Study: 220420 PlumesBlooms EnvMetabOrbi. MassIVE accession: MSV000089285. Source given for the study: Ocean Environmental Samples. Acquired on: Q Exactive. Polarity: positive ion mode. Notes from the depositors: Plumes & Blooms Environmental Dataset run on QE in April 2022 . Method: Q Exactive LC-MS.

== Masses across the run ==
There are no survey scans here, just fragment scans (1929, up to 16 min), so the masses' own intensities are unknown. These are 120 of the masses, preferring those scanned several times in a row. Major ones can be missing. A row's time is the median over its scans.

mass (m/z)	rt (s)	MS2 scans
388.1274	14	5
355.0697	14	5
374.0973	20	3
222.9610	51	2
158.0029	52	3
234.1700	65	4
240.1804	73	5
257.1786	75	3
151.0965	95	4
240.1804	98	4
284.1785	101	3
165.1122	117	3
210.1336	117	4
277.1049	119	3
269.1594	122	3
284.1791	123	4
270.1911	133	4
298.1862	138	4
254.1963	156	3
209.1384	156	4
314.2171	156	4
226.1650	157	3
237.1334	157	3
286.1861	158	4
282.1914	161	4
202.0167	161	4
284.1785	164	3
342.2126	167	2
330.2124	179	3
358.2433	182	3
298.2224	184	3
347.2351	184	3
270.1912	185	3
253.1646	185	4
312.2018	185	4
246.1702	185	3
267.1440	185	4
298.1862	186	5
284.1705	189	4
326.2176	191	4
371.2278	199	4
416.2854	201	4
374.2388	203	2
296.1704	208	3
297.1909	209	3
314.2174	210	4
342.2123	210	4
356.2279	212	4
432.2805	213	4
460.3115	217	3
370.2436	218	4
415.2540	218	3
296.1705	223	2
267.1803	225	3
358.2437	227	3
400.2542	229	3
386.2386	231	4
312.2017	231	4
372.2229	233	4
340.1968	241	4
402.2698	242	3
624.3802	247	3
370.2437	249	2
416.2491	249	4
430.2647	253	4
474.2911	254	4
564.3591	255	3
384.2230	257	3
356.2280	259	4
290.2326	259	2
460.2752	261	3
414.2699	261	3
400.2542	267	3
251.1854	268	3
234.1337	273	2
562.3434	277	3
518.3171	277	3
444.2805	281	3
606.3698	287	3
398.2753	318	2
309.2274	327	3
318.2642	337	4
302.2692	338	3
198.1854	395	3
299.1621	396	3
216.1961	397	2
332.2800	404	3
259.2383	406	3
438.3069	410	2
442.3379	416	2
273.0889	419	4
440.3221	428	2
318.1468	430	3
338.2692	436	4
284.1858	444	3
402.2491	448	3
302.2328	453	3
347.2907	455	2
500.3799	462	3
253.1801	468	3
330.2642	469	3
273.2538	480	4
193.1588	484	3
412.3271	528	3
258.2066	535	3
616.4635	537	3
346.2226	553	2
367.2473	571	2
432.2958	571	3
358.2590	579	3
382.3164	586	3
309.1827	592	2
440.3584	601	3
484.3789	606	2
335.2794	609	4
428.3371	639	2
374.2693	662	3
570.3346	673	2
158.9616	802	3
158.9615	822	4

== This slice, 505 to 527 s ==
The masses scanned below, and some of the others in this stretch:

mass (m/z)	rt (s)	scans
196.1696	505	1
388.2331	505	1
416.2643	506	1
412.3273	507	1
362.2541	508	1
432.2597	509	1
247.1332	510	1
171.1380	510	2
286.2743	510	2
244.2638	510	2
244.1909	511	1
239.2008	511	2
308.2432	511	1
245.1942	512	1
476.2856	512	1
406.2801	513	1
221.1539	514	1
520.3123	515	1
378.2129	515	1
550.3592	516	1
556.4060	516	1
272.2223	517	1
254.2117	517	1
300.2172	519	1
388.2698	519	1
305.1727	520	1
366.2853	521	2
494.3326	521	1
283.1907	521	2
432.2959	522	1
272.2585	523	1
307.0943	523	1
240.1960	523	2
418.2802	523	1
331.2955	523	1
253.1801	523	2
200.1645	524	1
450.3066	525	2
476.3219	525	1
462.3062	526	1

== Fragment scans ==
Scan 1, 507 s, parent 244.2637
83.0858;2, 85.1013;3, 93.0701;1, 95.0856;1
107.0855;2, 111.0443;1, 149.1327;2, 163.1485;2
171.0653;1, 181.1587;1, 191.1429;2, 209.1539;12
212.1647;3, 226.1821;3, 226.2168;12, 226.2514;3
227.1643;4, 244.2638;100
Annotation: Ion formula probably C15H34NO+. The call may need more than this one scan.

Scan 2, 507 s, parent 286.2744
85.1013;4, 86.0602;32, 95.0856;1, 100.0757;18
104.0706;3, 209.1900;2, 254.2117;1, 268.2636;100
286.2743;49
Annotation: Likely formula C17H35NO2 ([M+H]+, ion C17H36NO2+). Confidence 0.89.
Annotated peaks:
86.0602 C4H8NO+
100.0757 C5H10NO+ (loss of C12H26O)
268.2636 C17H34NO+ (loss of H2O)
286.2743 C17H36NO2+ (precursor)

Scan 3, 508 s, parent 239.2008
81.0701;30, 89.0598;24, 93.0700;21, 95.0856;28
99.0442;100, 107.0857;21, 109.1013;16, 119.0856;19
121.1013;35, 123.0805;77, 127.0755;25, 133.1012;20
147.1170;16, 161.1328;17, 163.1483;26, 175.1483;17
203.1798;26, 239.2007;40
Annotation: Ion formula C15H27O2+; adduct and structure open. Confidence 1.00.
Annotated peaks:
81.0701 C6H9+ (loss of C9H18O2)
93.0700 C7H9+ (loss of C8H18O2)
95.0856 C7H11+ (loss of C8H16O2)
99.0442 C5H7O2+ (loss of C10H20)
107.0857 C8H11+ (loss of C7H16O2)
109.1013 C8H13+ (loss of C7H14O2)
119.0856 C9H11+
121.1013 C9H13+ (loss of C6H14O2)
123.0805 C8H11O+ (loss of C7H16O)
127.0755 C7H11O2+ (loss of C8H16)
161.1328 C12H17+
163.1483 C12H19+ (loss of C3H8O2)
175.1483 C13H19+
203.1798 C15H23+ (loss of 2 H2O)
239.2007 C15H27O2+ (precursor)

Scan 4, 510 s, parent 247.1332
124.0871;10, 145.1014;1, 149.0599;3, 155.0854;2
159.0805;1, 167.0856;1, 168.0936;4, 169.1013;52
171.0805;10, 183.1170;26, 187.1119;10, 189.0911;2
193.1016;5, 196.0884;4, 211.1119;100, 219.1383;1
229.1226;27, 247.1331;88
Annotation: Ion formula C15H19O3+; adduct and structure open. Confidence 1.00.
Annotated peaks:
169.1013 C13H13+ (loss of C2H6O3)
171.0805 C12H11O+ (loss of C3H8O2)
183.1170 C14H15+ (loss of CH2O2 + H2O)
187.1119 C13H15O+ (loss of C2H4O2)
193.1016 C15H13+ (loss of 3 H2O)
211.1119 C15H15O+ (loss of 2 H2O)
229.1226 C15H17O2+ (loss of H2O)
247.1331 C15H19O3+ (precursor)

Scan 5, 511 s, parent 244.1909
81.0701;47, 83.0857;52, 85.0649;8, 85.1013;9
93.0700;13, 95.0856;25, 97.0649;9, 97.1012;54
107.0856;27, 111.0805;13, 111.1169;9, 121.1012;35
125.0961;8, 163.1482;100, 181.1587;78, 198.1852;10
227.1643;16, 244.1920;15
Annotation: Ion formula C13H26NO3+; adduct and structure open. Confidence 1.00.
Annotated peaks:
81.0701 C6H9+ (loss of C7H17NO3)
83.0857 C6H11+ (loss of C7H15NO3)
85.0649 C5H9O+ (loss of C8H17NO2)
85.1013 C6H13+ (loss of C7H13NO3)
93.0700 C7H9+
95.0856 C7H11+ (loss of C6H15NO3)
97.0649 C6H9O+ (loss of C7H17NO2)
97.1012 C7H13+ (loss of C6H13NO3)
107.0856 C8H11+
111.0805 C7H11O+ (loss of C6H15NO2)
111.1169 C8H15+ (loss of C5H11NO3)
121.1012 C9H13+
125.0961 C8H13O+ (loss of C5H13NO2)
163.1482 C12H19+
181.1587 C12H21O+ (loss of CH5NO2)
198.1852 C12H24NO+ (loss of CH2O2)
227.1643 C13H23O3+ (loss of NH3)
244.1920 C13H26NO3+ (precursor)

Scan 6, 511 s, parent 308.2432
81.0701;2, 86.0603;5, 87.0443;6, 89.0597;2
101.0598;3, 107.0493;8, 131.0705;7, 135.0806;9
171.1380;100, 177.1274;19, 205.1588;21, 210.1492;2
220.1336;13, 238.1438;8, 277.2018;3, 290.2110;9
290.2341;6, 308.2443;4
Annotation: Ranked ion formulas (unconfirmed): C15H34NO5+, score 0.77. Top candidate: [M+H]+ of C15H33NO5. Assuming C15H34NO5+: assigned product ions: 205.1588 C14H21O+, 177.1274 C12H17O+, 135.0806 C9H11O+, 131.0705 C6H11O3+, 107.0493 C7H7O+, 87.0443 C4H7O2+, 86.0603 C4H8NO+. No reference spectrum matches.

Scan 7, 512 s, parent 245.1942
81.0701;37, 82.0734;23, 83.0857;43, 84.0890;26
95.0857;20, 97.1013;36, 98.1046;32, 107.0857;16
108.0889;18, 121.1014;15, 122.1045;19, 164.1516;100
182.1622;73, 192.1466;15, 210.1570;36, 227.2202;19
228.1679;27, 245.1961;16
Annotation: Ion formula C13H26NO3+; adduct and structure open. The selected precursor is its M+1 isotope peak.

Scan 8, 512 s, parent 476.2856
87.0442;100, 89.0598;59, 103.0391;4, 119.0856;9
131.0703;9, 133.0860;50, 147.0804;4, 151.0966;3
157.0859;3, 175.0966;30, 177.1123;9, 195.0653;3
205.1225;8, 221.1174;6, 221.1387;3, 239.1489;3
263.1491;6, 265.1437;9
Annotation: Ion formula probably C23H42NO9+. The call may need more than this one scan. Confidence 0.63.
Annotated peaks:
87.0442 C4H7O2+
89.0598 C4H9O2+
119.0856 C9H11+
131.0703 C6H11O3+
175.0966 C8H15O4+
177.1123 C8H17O4+
205.1225 C13H17O2+
221.1174 C13H17O3+
263.1491 C12H23O6+

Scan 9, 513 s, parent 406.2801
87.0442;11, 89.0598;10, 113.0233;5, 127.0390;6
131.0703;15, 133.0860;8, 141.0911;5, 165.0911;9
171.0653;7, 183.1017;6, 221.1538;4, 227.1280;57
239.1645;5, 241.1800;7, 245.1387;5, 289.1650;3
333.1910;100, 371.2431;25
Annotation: Ion formula probably C20H40NO7+. Confidence 0.80.
Annotated peaks:
87.0442 C4H7O2+
89.0598 C4H9O2+
113.0233 C5H5O3+
127.0390 C6H7O3+
131.0703 C6H11O3+
141.0911 C8H13O2+
165.0911 C10H13O2+
171.0653 C8H11O4+
183.1017 C10H15O3+
221.1538 C14H21O2+
241.1800 C14H25O3+ (loss of C6H15NO4)
245.1387 C12H21O5+ (loss of C8H19NO2)
333.1910 C16H29O7+ (loss of C4H11N)
371.2431 C20H35O6+ (loss of H2O + NH3)

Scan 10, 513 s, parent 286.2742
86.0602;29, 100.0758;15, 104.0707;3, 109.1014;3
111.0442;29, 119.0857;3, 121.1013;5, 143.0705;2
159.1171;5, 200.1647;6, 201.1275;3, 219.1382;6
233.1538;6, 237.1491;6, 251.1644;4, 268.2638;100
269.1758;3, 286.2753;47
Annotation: Likely formula C17H35NO2 ([M+H]+, ion C17H36NO2+). Confidence 0.81.
Annotated peaks:
86.0602 C4H8NO+
100.0758 C5H10NO+ (loss of C12H26O)
121.1013 C9H13+
200.1647 C11H22NO2+ (loss of C6H14)
268.2638 C17H34NO+ (loss of H2O)
286.2753 C17H36NO2+ (precursor)

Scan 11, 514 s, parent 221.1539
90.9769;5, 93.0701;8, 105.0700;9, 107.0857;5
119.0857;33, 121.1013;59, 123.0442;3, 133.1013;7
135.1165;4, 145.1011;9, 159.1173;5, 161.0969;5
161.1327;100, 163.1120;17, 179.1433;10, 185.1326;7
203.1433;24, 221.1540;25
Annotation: Ion formula C14H21O2+; adduct and structure open. Confidence 1.00.
Annotated peaks:
93.0701 C7H9+ (loss of C7H12O2)
105.0700 C8H9+ (loss of C6H12O2)
107.0857 C8H11+ (loss of C6H10O2)
119.0857 C9H11+ (loss of C5H10O2)
121.1013 C9H13+ (loss of C5H8O2)
145.1011 C11H13+ (loss of C3H8O2)
159.1173 C12H15+ (loss of C2H6O2)
161.0969 C11H13O+ (loss of C3H8O)
161.1327 C12H17+ (loss of C2H4O2)
163.1120 C11H15O+ (loss of C3H6O)
179.1433 C12H19O+ (loss of C2H2O)
185.1326 C14H17+ (loss of 2 H2O)
203.1433 C14H19O+ (loss of H2O)
221.1540 C14H21O2+ (precursor)

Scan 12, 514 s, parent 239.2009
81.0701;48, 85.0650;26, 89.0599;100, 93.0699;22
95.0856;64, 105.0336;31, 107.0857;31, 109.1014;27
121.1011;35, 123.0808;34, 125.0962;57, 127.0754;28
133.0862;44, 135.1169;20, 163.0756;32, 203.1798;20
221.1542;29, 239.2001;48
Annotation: Ion formula C15H27O2+; adduct and structure open. Confidence 1.00.
Annotated peaks:
81.0701 C6H9+ (loss of C9H18O2)
85.0650 C5H9O+ (loss of C10H18O)
93.0699 C7H9+ (loss of C8H18O2)
95.0856 C7H11+ (loss of C8H16O2)
107.0857 C8H11+ (loss of C7H16O2)
109.1014 C8H13+ (loss of C7H14O2)
121.1011 C9H13+ (loss of C6H14O2)
123.0808 C8H11O+ (loss of C7H16O)
125.0962 C8H13O+ (loss of C7H14O)
127.0754 C7H11O2+ (loss of C8H16)
135.1169 C10H15+ (loss of C5H12O2)
203.1798 C15H23+ (loss of 2 H2O)
239.2001 C15H27O2+ (precursor)

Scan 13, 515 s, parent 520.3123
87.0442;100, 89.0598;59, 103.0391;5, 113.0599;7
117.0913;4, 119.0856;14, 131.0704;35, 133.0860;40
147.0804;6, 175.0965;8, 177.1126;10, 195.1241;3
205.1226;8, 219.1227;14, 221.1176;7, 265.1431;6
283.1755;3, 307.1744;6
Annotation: Ion formula probably C25H46NO10+. Confidence 0.51.
Annotated peaks:
87.0442 C4H7O2+
89.0598 C4H9O2+
103.0391 C4H7O3+
113.0599 C6H9O2+
117.0913 C6H13O2+
119.0856 C9H11+
131.0704 C6H11O3+
147.0804 C10H11O+
175.0965 C8H15O4+
177.1126 C8H17O4+
205.1226 C13H17O2+
219.1227 C10H19O5+
221.1176 C13H17O3+
265.1431 C15H21O4+
307.1744 C14H27O7+

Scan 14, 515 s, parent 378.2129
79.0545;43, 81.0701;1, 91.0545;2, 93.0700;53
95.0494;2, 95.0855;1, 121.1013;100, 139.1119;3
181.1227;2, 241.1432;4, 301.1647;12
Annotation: Likely formula C17H28O8 ([M+NH4]+, ion C17H32NO8+). Confidence 0.98. Class: Carboxylic acids and derivatives.
Annotated peaks:
79.0545 C6H7+
93.0700 C7H9+
121.1013 C9H13+
301.1647 C15H25O6+ (loss of C2H7NO2)
Structure candidates for C17H28O8 [M+NH4]+, most likely first:
4,6,8-triacetyloxynonan-2-yl acetate, CC(=O)OC(C)CC(CC(CC(C)OC(C)=O)OC(C)=O)OC(C)=O: 0.21
[5-acetyloxy-3,3-bis(2-acetyloxyethyl)pentyl] acetate, CC(=O)OCCC(CCOC(C)=O)(CCOC(C)=O)CCOC(C)=O: 0.14
[(2R,3R,4R,5S)-3,4,5-triacetyloxynonan-2-yl] acetate, CCCCC(OC(C)=O)C(OC(C)=O)C(OC(C)=O)C(C)OC(C)=O: 0.06
something else: 0.59

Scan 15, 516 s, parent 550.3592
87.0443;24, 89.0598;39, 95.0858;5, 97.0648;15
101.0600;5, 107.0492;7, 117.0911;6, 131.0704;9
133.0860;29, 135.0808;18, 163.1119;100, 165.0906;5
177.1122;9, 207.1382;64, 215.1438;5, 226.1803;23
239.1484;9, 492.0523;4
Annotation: Ion formula probably C27H52NO10+. Confidence 0.57.
Annotated peaks:
87.0443 C4H7O2+
89.0598 C4H9O2+
95.0858 C7H11+
97.0648 C6H9O+
101.0600 C5H9O2+
107.0492 C7H7O+
117.0911 C6H13O2+
131.0704 C6H11O3+
135.0808 C9H11O+
163.1119 C11H15O+
165.0906 C10H13O2+
177.1122 C8H17O4+
207.1382 C13H19O2+
215.1438 C15H19O+
226.1803 C13H24NO2+
239.1484 C10H23O6+

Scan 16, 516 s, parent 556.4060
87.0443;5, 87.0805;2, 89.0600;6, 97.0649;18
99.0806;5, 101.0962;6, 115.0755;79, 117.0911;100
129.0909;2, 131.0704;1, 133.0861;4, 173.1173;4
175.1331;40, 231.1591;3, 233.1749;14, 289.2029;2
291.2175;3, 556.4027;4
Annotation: Likely formula C27H54O10 ([M+NH4]+, ion C27H58NO10+). Confidence 0.97.
Annotated peaks:
87.0443 C4H7O2+
89.0600 C4H9O2+
97.0649 C6H9O+
99.0806 C6H11O+
101.0962 C6H13O+
115.0755 C6H11O2+
117.0911 C6H13O2+
175.1331 C9H19O3+
233.1749 C12H25O4+
556.4027 C27H58NO10+ (precursor)

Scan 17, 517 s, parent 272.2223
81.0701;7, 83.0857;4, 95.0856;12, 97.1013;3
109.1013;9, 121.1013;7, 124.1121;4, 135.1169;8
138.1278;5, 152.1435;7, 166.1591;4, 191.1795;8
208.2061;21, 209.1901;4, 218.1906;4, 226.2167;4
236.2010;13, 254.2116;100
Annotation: Likely formula C15H29NO3 ([M+H]+, ion C15H30NO3+). Confidence 0.98.
Annotated peaks:
81.0701 C6H9+ (loss of C9H21NO3)
95.0856 C7H11+ (loss of C8H19NO3)
109.1013 C8H13+ (loss of C7H17NO3)
121.1013 C9H13+
135.1169 C10H15+
138.1278 C9H16N+ (loss of C6H14O3)
152.1435 C10H18N+ (loss of C5H12O3)
166.1591 C11H20N+ (loss of C4H10O3)
191.1795 C14H23+
208.2061 C14H26N+ (loss of CH2O2 + H2O)
209.1901 C14H25O+ (loss of CH5NO2)
226.2167 C14H28NO+ (loss of CH2O2)
236.2010 C15H26NO+ (loss of 2 H2O)
254.2116 C15H28NO2+ (loss of H2O)
Structure candidates for C15H29NO3 [M+H]+, most likely first:
15-amino-15-oxopentadecanoic acid, NC(=O)CCCCCCCCCCCCCC(=O)O (in silico): 0.16
something else: 0.84

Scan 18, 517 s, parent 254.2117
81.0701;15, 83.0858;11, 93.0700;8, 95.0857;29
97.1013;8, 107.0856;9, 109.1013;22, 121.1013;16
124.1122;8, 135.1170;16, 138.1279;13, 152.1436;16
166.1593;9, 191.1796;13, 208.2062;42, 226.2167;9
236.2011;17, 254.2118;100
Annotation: Appears at about the same time as scan 17, and together they fit one molecule, C15H29NO3, as [M+H]+ there and [M+H-H2O]+ here. So this ion is probably C15H28NO2+.
Annotated peaks:
81.0701 C6H9+ (loss of C9H19NO2)
83.0858 C6H11+ (loss of C9H17NO2)
93.0700 C7H9+ (loss of C8H19NO2)
95.0857 C7H11+ (loss of C8H17NO2)
97.1013 C7H13+ (loss of C8H15NO2)
107.0856 C8H11+ (loss of C7H17NO2)
109.1013 C8H13+ (loss of C7H15NO2)
121.1013 C9H13+ (loss of C6H15NO2)
124.1122 C8H14N+ (loss of C7H14O2)
135.1170 C10H15+ (loss of C5H13NO2)
138.1279 C9H16N+ (loss of C6H12O2)
152.1436 C10H18N+ (loss of C5H10O2)
166.1593 C11H20N+ (loss of C4H8O2)
191.1796 C14H23+ (loss of CH5NO2)
208.2062 C14H26N+ (loss of CH2O2)
226.2167 C14H28NO+ (loss of CO)
236.2011 C15H26NO+ (loss of H2O)
254.2118 C15H28NO2+ (precursor)

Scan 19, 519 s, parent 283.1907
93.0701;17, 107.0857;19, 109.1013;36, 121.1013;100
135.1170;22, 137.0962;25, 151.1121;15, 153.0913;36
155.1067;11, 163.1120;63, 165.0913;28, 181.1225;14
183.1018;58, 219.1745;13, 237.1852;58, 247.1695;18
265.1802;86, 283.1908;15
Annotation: Ion formula C16H27O4+; adduct and structure open. Confidence 1.00.
Annotated peaks:
93.0701 C7H9+ (loss of C9H18O4)
107.0857 C8H11+ (loss of C8H16O4)
109.1013 C8H13+ (loss of C8H14O4)
121.1013 C9H13+ (loss of C7H14O4)
135.1170 C10H15+ (loss of C6H12O4)
137.0962 C9H13O+ (loss of C7H14O3)
151.1121 C10H15O+ (loss of C6H12O3)
153.0913 C9H13O2+ (loss of C7H14O2)
155.1067 C9H15O2+ (loss of C7H12O2)
163.1120 C11H15O+ (loss of C5H12O3)
165.0913 C10H13O2+ (loss of C6H14O2)
181.1225 C11H17O2+ (loss of C5H10O2)
183.1018 C10H15O3+ (loss of C6H12O)
219.1745 C15H23O+ (loss of CH2O2 + H2O)
237.1852 C15H25O2+ (loss of CH2O2)
247.1695 C16H23O2+ (loss of 2 H2O)
265.1802 C16H25O3+ (loss of H2O)
283.1908 C16H27O4+ (precursor)

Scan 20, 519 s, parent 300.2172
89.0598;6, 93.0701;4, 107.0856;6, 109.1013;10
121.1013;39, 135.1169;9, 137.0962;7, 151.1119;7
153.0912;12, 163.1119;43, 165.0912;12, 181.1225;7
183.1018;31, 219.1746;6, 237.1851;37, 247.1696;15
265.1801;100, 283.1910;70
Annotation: Likely formula C16H26O4 ([M+NH4]+, ion C16H30NO4+). Confidence 0.98.
Annotated peaks:
93.0701 C7H9+
107.0856 C8H11+ (loss of C8H19NO4)
109.1013 C8H13+ (loss of C8H17NO4)
121.1013 C9H13+ (loss of C7H17NO4)
135.1169 C10H15+ (loss of C6H15NO4)
137.0962 C9H13O+ (loss of C7H17NO3)
151.1119 C10H15O+ (loss of C6H15NO3)
153.0912 C9H13O2+ (loss of C7H17NO2)
163.1119 C11H15O+
165.0912 C10H13O2+
181.1225 C11H17O2+ (loss of C5H13NO2)
183.1018 C10H15O3+ (loss of C6H15NO)
219.1746 C15H23O+
237.1851 C15H25O2+ (loss of CH5NO2)
247.1696 C16H23O2+ (loss of 2 H2O + NH3)
265.1801 C16H25O3+ (loss of H2O + NH3)
283.1910 C16H27O4+ (loss of NH3)

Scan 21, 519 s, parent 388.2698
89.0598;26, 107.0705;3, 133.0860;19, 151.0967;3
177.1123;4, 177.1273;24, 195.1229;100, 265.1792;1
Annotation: Ion formula probably C20H38NO6+. The call may need more than this one scan. Confidence 0.67.
Annotated peaks:
89.0598 C4H9O2+
177.1123 C8H17O4+
177.1273 C12H17O+
195.1229 C8H19O5+ (loss of C12H19NO)

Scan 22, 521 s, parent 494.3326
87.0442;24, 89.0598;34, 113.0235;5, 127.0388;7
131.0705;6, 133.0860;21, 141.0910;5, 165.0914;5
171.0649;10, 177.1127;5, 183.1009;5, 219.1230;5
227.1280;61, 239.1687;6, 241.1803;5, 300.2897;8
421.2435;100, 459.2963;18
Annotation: Ion formula probably C24H48NO9+. Confidence 0.66.
Annotated peaks:
87.0442 C4H7O2+
89.0598 C4H9O2+
113.0235 C5H5O3+
127.0388 C6H7O3+
131.0705 C6H11O3+
141.0910 C8H13O2+
165.0914 C10H13O2+
171.0649 C8H11O4+
177.1127 C8H17O4+
183.1009 C10H15O3+
219.1230 C10H19O5+
227.1280 C12H19O4+
241.1803 C14H25O3+
300.2897 C18H38NO2+ (loss of C6H10O7)
421.2435 C20H37O9+ (loss of C4H11N)
459.2963 C24H43O8+ (loss of H2O + NH3)

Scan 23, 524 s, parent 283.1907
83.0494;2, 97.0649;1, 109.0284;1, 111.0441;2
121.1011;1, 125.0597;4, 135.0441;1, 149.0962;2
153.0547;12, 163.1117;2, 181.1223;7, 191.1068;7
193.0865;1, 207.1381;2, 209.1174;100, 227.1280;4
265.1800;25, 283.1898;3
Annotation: Elutes with scan 20, and together they fit one molecule, C16H26O4, as [M+NH4]+ there and [M+H]+ here. The ion is then C16H27O4+.
Annotated peaks:
153.0547 C8H9O3+ (loss of C8H18O)
181.1223 C11H17O2+ (loss of C5H10O2)
209.1174 C12H17O3+ (loss of C4H10O)
227.1280 C12H19O4+ (loss of C4H8)
265.1800 C16H25O3+ (loss of H2O)
283.1898 C16H27O4+ (precursor)

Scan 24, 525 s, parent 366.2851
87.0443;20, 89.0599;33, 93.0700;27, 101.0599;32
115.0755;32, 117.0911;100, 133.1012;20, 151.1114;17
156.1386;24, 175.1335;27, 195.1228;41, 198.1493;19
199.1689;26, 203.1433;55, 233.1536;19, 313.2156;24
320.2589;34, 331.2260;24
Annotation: Ion formula probably C18H40NO6+. Confidence 0.72.
Annotated peaks:
87.0443 C4H7O2+
89.0599 C4H9O2+
93.0700 C7H9+
101.0599 C5H9O2+
115.0755 C6H11O2+
117.0911 C6H13O2+
151.1114 C10H15O+
156.1386 C9H18NO+
175.1335 C9H19O3+ (loss of C9H21NO3)
195.1228 C8H19O5+ (loss of C10H21NO)
198.1493 C11H20NO2+
199.1689 C12H23O2+

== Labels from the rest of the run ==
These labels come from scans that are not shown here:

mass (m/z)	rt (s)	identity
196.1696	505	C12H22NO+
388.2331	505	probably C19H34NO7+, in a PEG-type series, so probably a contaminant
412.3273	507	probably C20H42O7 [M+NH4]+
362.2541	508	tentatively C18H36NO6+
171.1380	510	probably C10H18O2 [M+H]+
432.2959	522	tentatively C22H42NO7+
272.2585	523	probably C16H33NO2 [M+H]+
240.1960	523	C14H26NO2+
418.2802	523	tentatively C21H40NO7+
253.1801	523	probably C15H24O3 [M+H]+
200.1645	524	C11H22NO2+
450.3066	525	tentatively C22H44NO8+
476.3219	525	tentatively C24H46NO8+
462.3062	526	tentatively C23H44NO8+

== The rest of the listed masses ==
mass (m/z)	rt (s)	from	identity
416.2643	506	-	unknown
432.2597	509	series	likely an ethoxylated polymer, one of a series 44.026 Da apart in neutral mass
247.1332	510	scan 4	C15H19O3+
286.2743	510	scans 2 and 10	probably C17H35NO2 [M+H]+
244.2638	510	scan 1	tentatively C15H34NO+
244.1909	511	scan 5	C13H26NO3+
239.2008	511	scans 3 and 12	C15H27O2+
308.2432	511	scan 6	unknown
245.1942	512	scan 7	perhaps an isotope peak of C13H26NO3+
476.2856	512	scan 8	tentatively C23H42NO9+, in a PEG-type series, so probably a contaminant
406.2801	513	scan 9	tentatively C20H40NO7+
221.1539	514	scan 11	C14H21O2+
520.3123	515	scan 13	tentatively C25H46NO10+, in a PEG-type series, so probably a contaminant
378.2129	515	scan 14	probably C17H28O8 [M+NH4]+
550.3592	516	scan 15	tentatively C27H52NO10+
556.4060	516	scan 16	probably C27H54O10 [M+NH4]+
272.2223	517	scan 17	probably C15H29NO3 [M+H]+
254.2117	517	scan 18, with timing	probably [M+H-H2O]+ of the molecule that gives 272.2223 (C15H29NO3)
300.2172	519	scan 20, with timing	probably [M+NH4]+ of the molecule that gives 283.1907 (C16H26O4)
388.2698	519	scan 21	tentatively C20H38NO6+
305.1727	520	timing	probably [M+Na]+ of the molecule that gives 283.1907 (C16H26O4)
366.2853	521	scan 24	tentatively C18H40NO6+
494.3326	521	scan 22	tentatively C24H48NO9+
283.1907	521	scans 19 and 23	probably C16H26O4 [M+H]+
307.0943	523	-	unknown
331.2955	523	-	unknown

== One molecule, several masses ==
- At 517 s, 2 masses probably come from one molecule, C15H29NO3: 272.2223 [M+H]+ and 254.2117 [M+H-H2O]+.
- At 521 s, 3 masses probably come from one molecule, C16H26O4: 283.1907 [M+H]+, 305.1727 [M+Na]+ and 300.2172 [M+NH4]+.